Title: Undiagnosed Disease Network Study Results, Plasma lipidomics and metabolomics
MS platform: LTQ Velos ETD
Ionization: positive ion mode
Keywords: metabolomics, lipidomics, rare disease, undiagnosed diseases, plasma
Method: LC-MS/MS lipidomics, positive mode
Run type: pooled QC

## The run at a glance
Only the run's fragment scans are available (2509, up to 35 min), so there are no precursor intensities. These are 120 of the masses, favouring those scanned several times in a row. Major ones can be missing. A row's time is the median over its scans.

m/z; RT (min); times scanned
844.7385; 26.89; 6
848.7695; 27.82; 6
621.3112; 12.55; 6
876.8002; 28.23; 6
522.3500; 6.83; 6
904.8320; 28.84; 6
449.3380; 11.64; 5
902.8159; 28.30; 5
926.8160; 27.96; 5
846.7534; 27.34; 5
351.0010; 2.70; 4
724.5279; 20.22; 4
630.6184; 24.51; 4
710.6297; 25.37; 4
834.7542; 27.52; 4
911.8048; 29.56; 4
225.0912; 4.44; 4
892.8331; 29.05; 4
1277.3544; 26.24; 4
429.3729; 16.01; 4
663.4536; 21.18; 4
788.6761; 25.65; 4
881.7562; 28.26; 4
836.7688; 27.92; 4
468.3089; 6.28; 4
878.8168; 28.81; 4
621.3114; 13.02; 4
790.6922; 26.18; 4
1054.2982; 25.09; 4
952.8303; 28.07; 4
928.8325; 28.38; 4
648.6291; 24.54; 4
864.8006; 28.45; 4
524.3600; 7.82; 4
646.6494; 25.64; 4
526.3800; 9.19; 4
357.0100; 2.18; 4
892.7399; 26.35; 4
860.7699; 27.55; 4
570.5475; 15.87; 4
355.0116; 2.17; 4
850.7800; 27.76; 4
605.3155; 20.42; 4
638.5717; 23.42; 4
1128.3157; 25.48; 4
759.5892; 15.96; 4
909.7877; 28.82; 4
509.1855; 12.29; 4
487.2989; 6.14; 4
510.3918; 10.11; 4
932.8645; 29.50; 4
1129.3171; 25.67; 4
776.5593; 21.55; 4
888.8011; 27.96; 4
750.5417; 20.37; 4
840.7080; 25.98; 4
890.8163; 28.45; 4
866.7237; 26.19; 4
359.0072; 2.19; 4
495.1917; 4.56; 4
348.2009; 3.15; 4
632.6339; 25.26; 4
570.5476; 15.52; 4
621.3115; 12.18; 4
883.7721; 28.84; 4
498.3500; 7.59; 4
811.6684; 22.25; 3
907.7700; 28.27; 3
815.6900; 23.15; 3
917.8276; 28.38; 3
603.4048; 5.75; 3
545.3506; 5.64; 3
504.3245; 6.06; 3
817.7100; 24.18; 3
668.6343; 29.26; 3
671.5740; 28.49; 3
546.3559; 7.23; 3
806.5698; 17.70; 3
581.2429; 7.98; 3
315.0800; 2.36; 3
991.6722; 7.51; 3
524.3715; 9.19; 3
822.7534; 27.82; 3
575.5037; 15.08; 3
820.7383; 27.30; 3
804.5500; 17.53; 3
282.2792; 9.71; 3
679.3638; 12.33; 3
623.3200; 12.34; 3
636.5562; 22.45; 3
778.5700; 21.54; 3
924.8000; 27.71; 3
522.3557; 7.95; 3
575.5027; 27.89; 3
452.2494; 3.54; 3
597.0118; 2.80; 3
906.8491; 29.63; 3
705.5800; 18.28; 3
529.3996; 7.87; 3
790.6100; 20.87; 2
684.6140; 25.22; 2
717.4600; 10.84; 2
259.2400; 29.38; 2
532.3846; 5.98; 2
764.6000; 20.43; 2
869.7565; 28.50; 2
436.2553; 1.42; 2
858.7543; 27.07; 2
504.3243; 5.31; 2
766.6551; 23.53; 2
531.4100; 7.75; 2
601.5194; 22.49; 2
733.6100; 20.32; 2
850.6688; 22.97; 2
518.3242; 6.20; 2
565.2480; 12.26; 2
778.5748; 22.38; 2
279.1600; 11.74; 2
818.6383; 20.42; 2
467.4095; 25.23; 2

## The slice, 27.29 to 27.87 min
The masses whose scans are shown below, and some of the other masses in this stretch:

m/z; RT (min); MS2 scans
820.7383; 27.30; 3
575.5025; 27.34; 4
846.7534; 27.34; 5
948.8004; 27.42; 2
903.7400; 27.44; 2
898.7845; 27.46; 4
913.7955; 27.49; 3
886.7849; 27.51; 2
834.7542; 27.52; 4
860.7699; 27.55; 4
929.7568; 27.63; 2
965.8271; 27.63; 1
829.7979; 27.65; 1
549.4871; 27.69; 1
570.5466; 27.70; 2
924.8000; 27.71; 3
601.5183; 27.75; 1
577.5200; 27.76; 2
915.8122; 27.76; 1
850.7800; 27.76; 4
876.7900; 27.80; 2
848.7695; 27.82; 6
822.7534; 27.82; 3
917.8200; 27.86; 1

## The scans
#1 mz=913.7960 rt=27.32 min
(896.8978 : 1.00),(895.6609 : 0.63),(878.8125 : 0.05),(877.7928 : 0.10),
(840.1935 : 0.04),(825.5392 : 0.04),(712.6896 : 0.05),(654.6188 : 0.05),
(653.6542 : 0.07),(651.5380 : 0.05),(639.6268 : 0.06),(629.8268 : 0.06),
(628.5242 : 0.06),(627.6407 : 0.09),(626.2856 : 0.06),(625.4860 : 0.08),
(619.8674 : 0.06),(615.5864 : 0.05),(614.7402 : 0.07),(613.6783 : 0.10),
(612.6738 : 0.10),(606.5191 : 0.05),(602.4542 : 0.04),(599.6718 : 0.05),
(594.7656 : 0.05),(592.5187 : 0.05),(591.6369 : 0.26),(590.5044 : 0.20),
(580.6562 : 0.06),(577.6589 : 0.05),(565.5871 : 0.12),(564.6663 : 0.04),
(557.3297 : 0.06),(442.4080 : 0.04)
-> Best ion formula, uncertain: C57H105N2O6+. This ion alone may not settle the call.

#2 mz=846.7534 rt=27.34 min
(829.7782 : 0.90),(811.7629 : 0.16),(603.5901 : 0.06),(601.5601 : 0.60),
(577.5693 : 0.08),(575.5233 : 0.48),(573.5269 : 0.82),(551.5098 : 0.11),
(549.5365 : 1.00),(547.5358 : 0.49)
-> Best ion formula, uncertain: C53H100NO6+. This scan alone may not settle the call.

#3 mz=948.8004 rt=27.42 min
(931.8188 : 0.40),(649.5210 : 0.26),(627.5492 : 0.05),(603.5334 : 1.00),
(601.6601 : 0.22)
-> Level 3: TG 58:8 | C61H102O6 | [M+NH4]+.
Peak assignments: 649.5210: C43H69O4+; 627.5492: C45H71O+; 603.5334: C39H71O4+

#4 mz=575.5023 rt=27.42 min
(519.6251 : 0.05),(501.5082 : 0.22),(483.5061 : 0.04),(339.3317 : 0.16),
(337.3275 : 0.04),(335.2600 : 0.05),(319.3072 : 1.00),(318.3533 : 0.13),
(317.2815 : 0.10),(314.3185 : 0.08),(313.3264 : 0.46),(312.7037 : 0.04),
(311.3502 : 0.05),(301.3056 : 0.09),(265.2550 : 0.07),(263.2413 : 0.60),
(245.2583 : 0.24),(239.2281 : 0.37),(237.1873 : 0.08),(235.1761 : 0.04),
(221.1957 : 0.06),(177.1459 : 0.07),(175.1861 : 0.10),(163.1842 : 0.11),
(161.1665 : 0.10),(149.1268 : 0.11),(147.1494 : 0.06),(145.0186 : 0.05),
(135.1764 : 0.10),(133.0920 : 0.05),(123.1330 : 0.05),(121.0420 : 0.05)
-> Composition C37H67O4+; not identified further. This scan alone may not settle the call.

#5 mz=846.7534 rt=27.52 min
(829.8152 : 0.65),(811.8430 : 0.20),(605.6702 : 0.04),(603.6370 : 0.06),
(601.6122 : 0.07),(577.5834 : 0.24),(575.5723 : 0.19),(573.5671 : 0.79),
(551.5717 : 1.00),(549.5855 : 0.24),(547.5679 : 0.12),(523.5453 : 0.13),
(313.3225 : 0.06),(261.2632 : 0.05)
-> Composition C53H100NO6+; not identified further. This scan alone may not settle the call.

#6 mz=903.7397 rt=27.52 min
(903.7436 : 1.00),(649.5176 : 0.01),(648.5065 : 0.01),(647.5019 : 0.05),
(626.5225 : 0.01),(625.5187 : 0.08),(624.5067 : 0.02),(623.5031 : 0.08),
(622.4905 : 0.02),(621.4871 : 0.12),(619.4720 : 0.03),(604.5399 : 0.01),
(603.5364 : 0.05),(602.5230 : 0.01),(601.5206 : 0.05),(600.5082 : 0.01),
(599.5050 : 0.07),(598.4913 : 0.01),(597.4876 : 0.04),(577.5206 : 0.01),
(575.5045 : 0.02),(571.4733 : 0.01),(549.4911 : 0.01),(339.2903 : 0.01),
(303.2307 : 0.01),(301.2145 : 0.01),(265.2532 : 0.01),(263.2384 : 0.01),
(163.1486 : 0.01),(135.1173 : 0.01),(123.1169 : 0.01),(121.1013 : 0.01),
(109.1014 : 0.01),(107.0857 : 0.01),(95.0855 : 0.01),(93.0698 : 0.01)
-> C57H100NaO6+; most likely C57H100O6 as [M+Na]+. No structure assigned. Class: Glycerolipids.
Peak assignments: 903.7436: precursor; 647.5019: C41H68NaO4+; 619.4720: C39H64NaO4+; 603.5364: C39H71O4+; 601.5206: C39H69O4+; 599.5050: C39H67O4+; 577.5206: C37H69O4+; 571.4733: C37H63O4+; 549.4911: C35H65O4+; 339.2903: C21H39O3+; 301.2145: C18H30NaO2+; 265.2532: C18H33O+; 263.2384: C18H31O+; 163.1486: C12H19+; 135.1173: C10H15+; 123.1169: C9H15+; 121.1013: C9H13+; 109.1014: C8H13+; 107.0857: C8H11+; 95.0855: C7H11+; 93.0698: C7H9+

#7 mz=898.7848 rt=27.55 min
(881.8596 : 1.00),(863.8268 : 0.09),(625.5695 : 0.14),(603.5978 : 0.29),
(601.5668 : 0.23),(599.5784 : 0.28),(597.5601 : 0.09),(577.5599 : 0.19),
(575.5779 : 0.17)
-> Comes out with scan 6, and the two masses fit one molecule, C57H100O6, as [M+Na]+ there and [M+NH4]+ here. The ion is then C57H104NO6+.
Peak assignments: 599.5784: C41H75O2+; 597.5601: C41H73O2+; 577.5599: C41H71N+•; 575.5779: C39H75O2+

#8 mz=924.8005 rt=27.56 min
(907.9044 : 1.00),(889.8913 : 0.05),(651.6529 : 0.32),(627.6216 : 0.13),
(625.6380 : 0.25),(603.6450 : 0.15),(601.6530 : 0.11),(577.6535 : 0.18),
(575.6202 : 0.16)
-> Composition C59H106NO6+; not identified further. This scan alone may not settle the call.

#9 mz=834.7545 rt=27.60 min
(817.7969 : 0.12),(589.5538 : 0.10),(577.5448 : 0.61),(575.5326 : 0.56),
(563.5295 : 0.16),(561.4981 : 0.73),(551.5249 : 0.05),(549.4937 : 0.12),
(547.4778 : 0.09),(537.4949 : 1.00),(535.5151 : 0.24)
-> Best ion formula, uncertain: C52H100NO6+. This scan alone may not settle the call.

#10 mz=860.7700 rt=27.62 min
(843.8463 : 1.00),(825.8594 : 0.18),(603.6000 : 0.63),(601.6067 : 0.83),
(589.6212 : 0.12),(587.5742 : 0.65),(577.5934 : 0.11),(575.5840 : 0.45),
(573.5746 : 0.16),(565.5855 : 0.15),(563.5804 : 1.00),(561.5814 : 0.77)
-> Composition C54H102NO6+; not identified further. This scan alone may not settle the call.

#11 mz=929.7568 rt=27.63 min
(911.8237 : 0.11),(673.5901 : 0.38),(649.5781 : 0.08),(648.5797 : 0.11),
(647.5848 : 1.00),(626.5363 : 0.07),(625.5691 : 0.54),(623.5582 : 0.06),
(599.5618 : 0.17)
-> Composition C59H102NaO6+; not identified further. Class: Glycerolipids. This scan alone may not settle the call.
Peak assignments: 648.5797: C43H77NaO2+•; 623.5582: C37H76NaO5+; 599.5618: C37H75O5+

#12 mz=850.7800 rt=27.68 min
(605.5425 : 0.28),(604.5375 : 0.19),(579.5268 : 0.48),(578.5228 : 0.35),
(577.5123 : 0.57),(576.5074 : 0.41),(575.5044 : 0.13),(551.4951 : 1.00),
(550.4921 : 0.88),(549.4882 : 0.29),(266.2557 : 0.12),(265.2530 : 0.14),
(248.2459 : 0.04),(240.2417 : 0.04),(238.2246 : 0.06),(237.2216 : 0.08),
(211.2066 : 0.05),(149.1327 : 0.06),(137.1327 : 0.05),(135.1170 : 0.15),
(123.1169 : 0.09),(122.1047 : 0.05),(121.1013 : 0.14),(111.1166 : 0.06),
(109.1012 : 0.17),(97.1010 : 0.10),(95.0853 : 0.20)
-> Best ion formula, uncertain: C53H102NO6+. What was isolated is the M+2 isotope of that ion.

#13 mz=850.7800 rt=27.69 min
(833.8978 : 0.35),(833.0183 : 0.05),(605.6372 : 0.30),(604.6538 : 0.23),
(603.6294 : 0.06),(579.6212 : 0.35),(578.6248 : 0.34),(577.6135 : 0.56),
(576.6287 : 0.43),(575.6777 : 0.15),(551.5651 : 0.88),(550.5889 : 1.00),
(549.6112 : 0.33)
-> Best ion formula, uncertain: C53H102NO6+. What was isolated is the M+2 isotope of that ion.

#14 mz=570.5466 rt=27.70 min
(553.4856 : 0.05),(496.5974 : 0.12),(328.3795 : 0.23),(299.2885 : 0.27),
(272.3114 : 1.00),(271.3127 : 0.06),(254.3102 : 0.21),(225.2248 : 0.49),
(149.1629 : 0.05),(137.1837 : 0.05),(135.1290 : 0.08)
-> Best ion formula, uncertain: C35H72NO4+. This scan alone may not settle the call.

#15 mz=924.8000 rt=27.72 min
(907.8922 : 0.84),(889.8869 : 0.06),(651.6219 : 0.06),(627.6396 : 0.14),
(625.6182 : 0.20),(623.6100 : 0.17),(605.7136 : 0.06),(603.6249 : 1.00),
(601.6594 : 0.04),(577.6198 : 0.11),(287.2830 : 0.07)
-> Best ion formula, uncertain: C59H106NO6+. This scan alone may not settle the call.

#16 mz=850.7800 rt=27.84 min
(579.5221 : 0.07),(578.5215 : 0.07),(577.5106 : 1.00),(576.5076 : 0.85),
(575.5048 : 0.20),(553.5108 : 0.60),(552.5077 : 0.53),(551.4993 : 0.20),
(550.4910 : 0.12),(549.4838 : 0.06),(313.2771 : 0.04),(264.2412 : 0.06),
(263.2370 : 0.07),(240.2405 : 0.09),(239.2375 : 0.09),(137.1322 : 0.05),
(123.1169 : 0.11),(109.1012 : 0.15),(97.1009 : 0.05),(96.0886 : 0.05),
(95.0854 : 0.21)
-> Composition C53H102NO6+; not identified further. What was isolated is the M+2 isotope of that ion.

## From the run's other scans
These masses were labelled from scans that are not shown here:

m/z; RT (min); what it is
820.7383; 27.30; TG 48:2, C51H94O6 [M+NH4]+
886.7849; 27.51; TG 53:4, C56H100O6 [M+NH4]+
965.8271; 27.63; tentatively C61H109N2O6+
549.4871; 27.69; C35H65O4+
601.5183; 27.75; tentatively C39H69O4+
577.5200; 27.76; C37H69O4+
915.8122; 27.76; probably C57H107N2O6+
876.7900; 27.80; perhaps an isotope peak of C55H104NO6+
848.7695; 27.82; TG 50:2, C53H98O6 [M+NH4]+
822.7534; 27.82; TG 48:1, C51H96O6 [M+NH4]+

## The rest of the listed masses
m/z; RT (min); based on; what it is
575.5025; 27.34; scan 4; probably C37H67O4+
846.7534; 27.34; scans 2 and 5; tentatively C53H100NO6+
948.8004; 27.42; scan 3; TG 58:8, C61H102O6 [M+NH4]+
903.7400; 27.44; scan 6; probably C57H100O6 [M+Na]+
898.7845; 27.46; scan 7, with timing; probably [M+NH4]+ of the molecule that gives 903.7400 (C57H100O6)
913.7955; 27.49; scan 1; tentatively C57H105N2O6+
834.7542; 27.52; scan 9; tentatively C52H100NO6+
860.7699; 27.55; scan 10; probably C54H102NO6+
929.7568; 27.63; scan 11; probably C59H102NaO6+
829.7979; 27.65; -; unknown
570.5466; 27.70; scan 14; tentatively C35H72NO4+
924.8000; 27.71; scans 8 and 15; probably C59H106NO6+
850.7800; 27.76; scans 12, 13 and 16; perhaps an isotope peak of C53H102NO6+
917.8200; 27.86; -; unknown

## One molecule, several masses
- At 27.44 min, 2 masses probably come from one molecule, C57H100O6: 903.7400 [M+Na]+ and 898.7845 [M+NH4]+.